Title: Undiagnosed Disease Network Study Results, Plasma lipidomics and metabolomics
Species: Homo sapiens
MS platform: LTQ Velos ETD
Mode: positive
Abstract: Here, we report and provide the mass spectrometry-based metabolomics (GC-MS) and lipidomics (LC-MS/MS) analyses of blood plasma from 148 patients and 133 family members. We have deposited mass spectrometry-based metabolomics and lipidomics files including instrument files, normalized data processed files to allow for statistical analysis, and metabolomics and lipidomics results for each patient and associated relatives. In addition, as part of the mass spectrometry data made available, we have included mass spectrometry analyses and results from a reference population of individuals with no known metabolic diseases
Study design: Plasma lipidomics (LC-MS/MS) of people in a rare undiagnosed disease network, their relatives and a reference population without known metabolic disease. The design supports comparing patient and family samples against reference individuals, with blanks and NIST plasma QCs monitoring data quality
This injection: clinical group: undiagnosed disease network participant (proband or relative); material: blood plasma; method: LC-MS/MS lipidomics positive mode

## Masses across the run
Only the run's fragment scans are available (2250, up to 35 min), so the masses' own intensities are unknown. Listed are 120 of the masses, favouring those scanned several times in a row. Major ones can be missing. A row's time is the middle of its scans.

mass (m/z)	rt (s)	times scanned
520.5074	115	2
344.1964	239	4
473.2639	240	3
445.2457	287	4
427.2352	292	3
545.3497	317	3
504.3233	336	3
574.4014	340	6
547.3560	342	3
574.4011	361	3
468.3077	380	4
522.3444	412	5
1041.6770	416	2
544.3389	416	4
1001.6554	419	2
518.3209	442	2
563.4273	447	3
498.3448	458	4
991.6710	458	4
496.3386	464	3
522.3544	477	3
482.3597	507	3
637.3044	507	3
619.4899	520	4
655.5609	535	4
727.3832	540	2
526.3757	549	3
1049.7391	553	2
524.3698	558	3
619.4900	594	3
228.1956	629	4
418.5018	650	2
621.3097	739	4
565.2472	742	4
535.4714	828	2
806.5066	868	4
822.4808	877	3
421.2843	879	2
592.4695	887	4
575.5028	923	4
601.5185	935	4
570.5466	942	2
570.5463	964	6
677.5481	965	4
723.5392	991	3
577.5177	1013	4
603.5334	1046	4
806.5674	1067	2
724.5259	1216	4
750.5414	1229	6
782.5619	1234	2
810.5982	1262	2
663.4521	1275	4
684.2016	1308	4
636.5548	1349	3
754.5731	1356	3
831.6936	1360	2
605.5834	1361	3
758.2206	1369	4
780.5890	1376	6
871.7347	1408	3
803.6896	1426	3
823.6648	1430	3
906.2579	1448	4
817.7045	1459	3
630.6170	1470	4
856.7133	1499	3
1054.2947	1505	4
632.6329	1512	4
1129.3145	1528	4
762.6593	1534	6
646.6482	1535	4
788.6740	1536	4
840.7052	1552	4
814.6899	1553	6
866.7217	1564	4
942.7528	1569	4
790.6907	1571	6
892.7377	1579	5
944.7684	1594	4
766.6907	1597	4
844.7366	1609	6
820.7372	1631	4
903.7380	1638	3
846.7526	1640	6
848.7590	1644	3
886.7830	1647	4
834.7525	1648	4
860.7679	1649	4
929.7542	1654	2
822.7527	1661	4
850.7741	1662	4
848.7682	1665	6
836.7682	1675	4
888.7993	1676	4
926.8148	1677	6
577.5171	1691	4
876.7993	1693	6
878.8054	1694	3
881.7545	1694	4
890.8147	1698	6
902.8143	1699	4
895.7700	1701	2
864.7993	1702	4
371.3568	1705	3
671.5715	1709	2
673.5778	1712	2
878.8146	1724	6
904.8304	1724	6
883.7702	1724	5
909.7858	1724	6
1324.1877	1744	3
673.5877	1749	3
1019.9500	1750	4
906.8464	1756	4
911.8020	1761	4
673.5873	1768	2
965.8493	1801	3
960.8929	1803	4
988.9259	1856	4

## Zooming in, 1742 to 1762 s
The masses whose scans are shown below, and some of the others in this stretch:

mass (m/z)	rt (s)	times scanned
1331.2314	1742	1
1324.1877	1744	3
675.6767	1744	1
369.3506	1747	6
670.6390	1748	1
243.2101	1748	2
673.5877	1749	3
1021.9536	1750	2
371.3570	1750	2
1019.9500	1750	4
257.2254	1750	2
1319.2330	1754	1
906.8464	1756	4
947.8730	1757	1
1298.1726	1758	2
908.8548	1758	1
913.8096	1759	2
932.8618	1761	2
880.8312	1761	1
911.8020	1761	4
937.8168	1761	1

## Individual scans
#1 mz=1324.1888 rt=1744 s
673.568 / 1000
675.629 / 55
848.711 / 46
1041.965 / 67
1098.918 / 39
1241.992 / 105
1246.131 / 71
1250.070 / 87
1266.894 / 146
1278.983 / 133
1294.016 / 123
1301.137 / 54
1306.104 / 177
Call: Composition C90H156NaO4+; not identified further. This ion alone may not settle the call. Much of the strong signal is not assigned to this ion.

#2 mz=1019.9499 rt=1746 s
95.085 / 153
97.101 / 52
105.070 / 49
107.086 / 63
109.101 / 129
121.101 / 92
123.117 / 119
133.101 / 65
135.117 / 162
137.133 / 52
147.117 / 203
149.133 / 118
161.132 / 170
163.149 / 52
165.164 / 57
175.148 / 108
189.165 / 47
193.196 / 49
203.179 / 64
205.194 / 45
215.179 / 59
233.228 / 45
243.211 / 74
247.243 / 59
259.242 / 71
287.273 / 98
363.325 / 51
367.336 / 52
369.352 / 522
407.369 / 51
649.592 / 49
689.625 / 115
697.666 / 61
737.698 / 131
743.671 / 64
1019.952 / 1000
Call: Ion C72H123O2+, likely [M+H]+ of C72H122O2; structure open. This scan alone may not settle the call.
Peak formulas, by exact mass:
- m/z 95.085 C7H11+
- m/z 97.101 C7H13+
- m/z 105.070 C8H9+
- m/z 107.086 C8H11+
- m/z 109.101 C8H13+
- m/z 121.101 C9H13+
- m/z 123.117 C9H15+
- m/z 133.101 C10H13+
- m/z 135.117 C10H15+
- m/z 137.133 C10H17+
- m/z 147.117 C11H15+
- m/z 149.133 C11H17+
- m/z 161.132 C12H17+
- m/z 163.149 C12H19+
- m/z 165.164 C12H21+
- m/z 175.148 C13H19+
- m/z 193.196 C14H25+
- m/z 203.179 C15H23+
- m/z 205.194 C15H25+
- m/z 215.179 C16H23+
- m/z 243.211 C18H27+
- m/z 247.243 C18H31+
- m/z 259.242 C19H31+
- m/z 287.273 C21H35+
- m/z 363.325 C24H43O2+
- m/z 367.336 C27H43+
- m/z 369.352 C27H45+
- m/z 649.592 C45H77O2+
- m/z 689.625 C48H81O2+
- m/z 697.666 C51H85+
- m/z 737.698 C54H89+
- m/z 743.671 C52H87O2+
- m/z 1019.952 C72H123O2+ precursor
Candidates for C72H122O2 [M+H]+, with the chance of each:
- CC(C)CCCC(C)C1CCC2C3CC=C4CC(CCCCCCCCC=CCCCCCCCC(=O)OC5CCC6(C)C(=CCC7C6CCC6(C)C(C(C)CCCC(C)C)CCC76)C5)CCC4(C)C3CCC12C: 0.25
- something else: 0.75

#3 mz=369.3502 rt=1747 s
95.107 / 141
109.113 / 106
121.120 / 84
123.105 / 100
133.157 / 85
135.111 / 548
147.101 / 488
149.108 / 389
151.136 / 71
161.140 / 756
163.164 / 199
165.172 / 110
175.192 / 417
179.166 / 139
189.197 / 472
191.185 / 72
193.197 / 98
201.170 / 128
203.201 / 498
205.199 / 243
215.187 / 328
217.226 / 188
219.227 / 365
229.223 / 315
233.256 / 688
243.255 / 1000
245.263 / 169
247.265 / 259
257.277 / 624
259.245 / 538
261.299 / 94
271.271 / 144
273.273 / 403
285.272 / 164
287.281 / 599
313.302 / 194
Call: Tentative composition C27H45+. This scan alone may not settle the call. Much of the strong signal is not assigned to this ion.

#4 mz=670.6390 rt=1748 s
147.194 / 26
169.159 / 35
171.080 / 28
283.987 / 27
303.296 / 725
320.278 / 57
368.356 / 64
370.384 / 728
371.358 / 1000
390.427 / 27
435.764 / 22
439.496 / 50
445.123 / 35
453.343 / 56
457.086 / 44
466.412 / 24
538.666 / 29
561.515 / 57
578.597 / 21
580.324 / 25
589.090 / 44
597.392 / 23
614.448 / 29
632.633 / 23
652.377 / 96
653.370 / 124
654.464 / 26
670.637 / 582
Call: Tentative composition C45H82NO2+. The selected precursor is its M+2 isotope peak.

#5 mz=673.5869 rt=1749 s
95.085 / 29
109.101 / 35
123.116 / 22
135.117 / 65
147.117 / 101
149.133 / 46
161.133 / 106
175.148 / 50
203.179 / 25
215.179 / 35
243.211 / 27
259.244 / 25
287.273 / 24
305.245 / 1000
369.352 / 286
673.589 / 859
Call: Ion C45H78NaO2+, likely [M+Na]+ of C45H78O2; structure open. Class: Steroids and steroid derivatives.
Peak formulas, by exact mass:
- m/z 135.117 C10H15+
- m/z 147.117 C11H15+
- m/z 149.133 C11H17+
- m/z 161.133 C12H17+
- m/z 175.148 C13H19+
- m/z 305.245 C18H34NaO2+
- m/z 369.352 C27H45+
- m/z 673.589 C45H78NaO2+ precursor

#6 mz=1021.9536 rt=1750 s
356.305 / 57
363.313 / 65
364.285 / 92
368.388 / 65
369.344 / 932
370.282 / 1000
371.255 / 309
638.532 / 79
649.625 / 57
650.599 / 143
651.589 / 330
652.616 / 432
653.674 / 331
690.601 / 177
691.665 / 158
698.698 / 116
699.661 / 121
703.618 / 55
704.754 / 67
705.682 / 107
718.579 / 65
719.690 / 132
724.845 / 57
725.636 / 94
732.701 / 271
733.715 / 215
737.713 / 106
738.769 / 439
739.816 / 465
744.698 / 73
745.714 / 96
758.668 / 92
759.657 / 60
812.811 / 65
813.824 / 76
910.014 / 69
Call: Tentative composition C72H123O2+. The selected precursor is its M+2 isotope peak.

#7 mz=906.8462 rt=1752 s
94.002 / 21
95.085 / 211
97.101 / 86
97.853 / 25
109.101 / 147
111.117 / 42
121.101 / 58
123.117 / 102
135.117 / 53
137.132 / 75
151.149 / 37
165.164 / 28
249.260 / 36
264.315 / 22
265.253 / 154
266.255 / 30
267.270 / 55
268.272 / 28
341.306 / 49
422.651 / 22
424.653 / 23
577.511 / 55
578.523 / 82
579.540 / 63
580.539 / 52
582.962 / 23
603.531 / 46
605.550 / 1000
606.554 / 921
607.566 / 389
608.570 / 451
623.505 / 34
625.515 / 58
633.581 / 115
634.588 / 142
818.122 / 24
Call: Lipid: TG 54:1 (C57H108O6, [M+NH4]+).
Peak formulas, by exact mass:
- m/z 95.085 C7H11+
- m/z 97.101 C7H13+
- m/z 109.101 C8H13+
- m/z 111.117 C8H15+
- m/z 121.101 C9H13+
- m/z 123.117 C9H15+
- m/z 135.117 C10H15+
- m/z 137.132 C10H17+
- m/z 265.253 C18H33O+
- m/z 605.550 C39H73O4+
- m/z 607.566 C39H75O4+
- m/z 633.581 C41H77O4+

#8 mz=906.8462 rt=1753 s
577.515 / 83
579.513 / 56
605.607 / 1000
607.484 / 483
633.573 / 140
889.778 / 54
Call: Tentative composition C57H112NO6+.

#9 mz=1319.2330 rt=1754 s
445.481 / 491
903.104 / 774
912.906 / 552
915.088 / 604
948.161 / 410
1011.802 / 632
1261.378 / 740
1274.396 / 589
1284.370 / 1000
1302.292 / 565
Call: Tentative composition C90H160NO4+. This ion alone may not settle the call. Much of the strong signal is not assigned to this ion.

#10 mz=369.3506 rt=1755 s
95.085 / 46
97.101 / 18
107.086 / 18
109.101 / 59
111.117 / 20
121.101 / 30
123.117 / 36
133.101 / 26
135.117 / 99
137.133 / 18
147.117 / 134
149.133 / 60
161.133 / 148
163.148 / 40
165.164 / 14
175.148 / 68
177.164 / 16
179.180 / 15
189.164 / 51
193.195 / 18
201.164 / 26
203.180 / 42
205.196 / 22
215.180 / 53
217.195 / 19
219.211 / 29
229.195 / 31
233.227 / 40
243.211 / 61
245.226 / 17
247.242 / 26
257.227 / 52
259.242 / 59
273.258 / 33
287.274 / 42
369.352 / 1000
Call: Composition C27H45+; not identified further. Class: Steroids and steroid derivatives.
Peak formulas, by exact mass:
- m/z 95.085 C7H11+
- m/z 97.101 C7H13+
- m/z 107.086 C8H11+
- m/z 109.101 C8H13+
- m/z 111.117 C8H15+
- m/z 121.101 C9H13+
- m/z 123.117 C9H15+
- m/z 133.101 C10H13+
- m/z 135.117 C10H15+
- m/z 137.133 C10H17+
- m/z 147.117 C11H15+
- m/z 149.133 C11H17+
- m/z 161.133 C12H17+
- m/z 163.148 C12H19+
- m/z 165.164 C12H21+
- m/z 175.148 C13H19+
- m/z 177.164 C13H21+
- m/z 179.180 C13H23+
- m/z 189.164 C14H21+
- m/z 193.195 C14H25+
- m/z 201.164 C15H21+
- m/z 203.180 C15H23+
- m/z 205.196 C15H25+
- m/z 215.180 C16H23+
- m/z 217.195 C16H25+
- m/z 219.211 C16H27+
- m/z 229.195 C17H25+
- m/z 233.227 C17H29+
- m/z 243.211 C18H27+
- m/z 245.226 C18H29+
- m/z 247.242 C18H31+
- m/z 257.227 C19H29+
- m/z 259.242 C19H31+
- m/z 273.258 C20H33+ loss of C7H12
- m/z 287.274 C21H35+ loss of C6H10
- m/z 369.352 C27H45+ precursor

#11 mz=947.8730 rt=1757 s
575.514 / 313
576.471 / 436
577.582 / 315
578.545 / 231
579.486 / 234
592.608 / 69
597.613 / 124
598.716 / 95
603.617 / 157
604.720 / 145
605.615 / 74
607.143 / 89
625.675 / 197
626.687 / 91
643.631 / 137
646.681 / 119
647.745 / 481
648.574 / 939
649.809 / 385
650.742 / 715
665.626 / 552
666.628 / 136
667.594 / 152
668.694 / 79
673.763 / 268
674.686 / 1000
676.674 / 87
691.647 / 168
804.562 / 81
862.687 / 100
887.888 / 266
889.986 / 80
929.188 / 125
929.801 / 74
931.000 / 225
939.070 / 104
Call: Tentative composition C59H115N2O6+. This scan alone may not settle the call.

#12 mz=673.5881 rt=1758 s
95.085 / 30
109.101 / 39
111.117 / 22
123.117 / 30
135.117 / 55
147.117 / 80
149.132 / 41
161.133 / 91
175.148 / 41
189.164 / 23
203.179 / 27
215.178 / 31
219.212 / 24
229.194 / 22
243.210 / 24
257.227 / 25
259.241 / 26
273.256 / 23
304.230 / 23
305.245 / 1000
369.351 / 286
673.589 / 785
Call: Ion C45H78NaO2+, likely [M+Na]+ of C45H78O2; structure open.
Peak formulas, by exact mass:
- m/z 135.117 C10H15+
- m/z 147.117 C11H15+
- m/z 149.132 C11H17+
- m/z 161.133 C12H17+
- m/z 175.148 C13H19+
- m/z 305.245 C18H34NaO2+
- m/z 369.351 C27H45+
- m/z 673.589 C45H78NaO2+ precursor

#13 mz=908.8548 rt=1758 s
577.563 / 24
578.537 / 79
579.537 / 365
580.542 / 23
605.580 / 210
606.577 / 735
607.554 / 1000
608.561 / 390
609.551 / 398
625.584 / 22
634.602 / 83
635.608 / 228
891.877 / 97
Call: Composition C57H112NO6+; not identified further. Class: Glycerolipids. The selected precursor is its M+2 isotope peak.

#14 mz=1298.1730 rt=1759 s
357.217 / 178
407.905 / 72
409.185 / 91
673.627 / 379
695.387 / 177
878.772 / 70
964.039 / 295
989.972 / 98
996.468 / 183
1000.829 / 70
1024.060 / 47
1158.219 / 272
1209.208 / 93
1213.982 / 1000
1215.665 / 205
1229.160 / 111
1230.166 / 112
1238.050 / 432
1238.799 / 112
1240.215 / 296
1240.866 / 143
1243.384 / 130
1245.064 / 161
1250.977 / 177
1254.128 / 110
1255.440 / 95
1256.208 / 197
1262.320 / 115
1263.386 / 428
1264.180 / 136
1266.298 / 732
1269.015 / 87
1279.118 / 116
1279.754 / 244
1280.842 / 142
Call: Tentative composition C90H153O4+. This ion alone may not settle the call.

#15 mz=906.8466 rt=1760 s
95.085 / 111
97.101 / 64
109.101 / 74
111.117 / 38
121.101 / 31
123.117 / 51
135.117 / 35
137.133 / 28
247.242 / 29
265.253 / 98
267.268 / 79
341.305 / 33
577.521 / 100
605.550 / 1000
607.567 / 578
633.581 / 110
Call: triacylglycerol; TG 54:1; C57H108O6; [M+NH4]+.
Peak formulas, by exact mass:
- m/z 95.085 C7H11+
- m/z 97.101 C7H13+
- m/z 109.101 C8H13+
- m/z 123.117 C9H15+
- m/z 265.253 C18H33O+
- m/z 267.268 C18H35O+
- m/z 577.521 C37H69O4+
- m/z 605.550 C39H73O4+
- m/z 607.567 C39H75O4+
- m/z 633.581 C41H77O4+

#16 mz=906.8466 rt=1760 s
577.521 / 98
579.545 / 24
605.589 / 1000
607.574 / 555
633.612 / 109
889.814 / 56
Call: Tentative composition C57H112NO6+.
Peak formulas, by exact mass:
- m/z 577.521 C37H69O4+
- m/z 605.589 C40H77O3+

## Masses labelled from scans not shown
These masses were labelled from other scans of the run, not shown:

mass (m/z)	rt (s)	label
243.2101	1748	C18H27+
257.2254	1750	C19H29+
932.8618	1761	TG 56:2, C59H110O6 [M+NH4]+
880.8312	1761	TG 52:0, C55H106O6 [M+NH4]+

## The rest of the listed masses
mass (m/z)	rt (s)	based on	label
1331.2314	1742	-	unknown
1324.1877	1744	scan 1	probably C90H156NaO4+ (the spectrum may be mixed)
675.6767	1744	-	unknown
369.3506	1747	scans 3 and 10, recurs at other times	tentatively C27H45+ (the spectrum may be mixed) (perhaps background, or a peak's tail)
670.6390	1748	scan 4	perhaps an isotope peak of C45H82NO2+
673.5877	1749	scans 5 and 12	probably C45H78O2 [M+Na]+
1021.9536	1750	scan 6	perhaps an isotope peak of C72H123O2+
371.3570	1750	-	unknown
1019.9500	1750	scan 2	probably C72H122O2 [M+H]+
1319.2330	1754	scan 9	tentatively C90H160NO4+ (the spectrum may be mixed)
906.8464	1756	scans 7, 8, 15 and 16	TG 54:1, C57H108O6 [M+NH4]+
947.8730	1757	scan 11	tentatively C59H115N2O6+
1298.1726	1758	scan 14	tentatively C90H153O4+
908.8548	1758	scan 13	perhaps an isotope peak of C57H112NO6+
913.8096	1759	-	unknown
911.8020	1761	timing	probably [M+Na]+ of the molecule that gives 906.8464 (TG 54:1)
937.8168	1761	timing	probably [M+Na]+ of the molecule that gives 932.8618 (TG 56:2)

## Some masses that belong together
- At 1756 s, 2 masses probably come from one molecule, TG 54:1 (C57H108O6): 906.8464 [M+NH4]+ and 911.8020 [M+Na]+.
- At 1761 s, 2 masses probably come from one molecule, TG 56:2 (C59H110O6): 932.8618 [M+NH4]+ and 937.8168 [M+Na]+.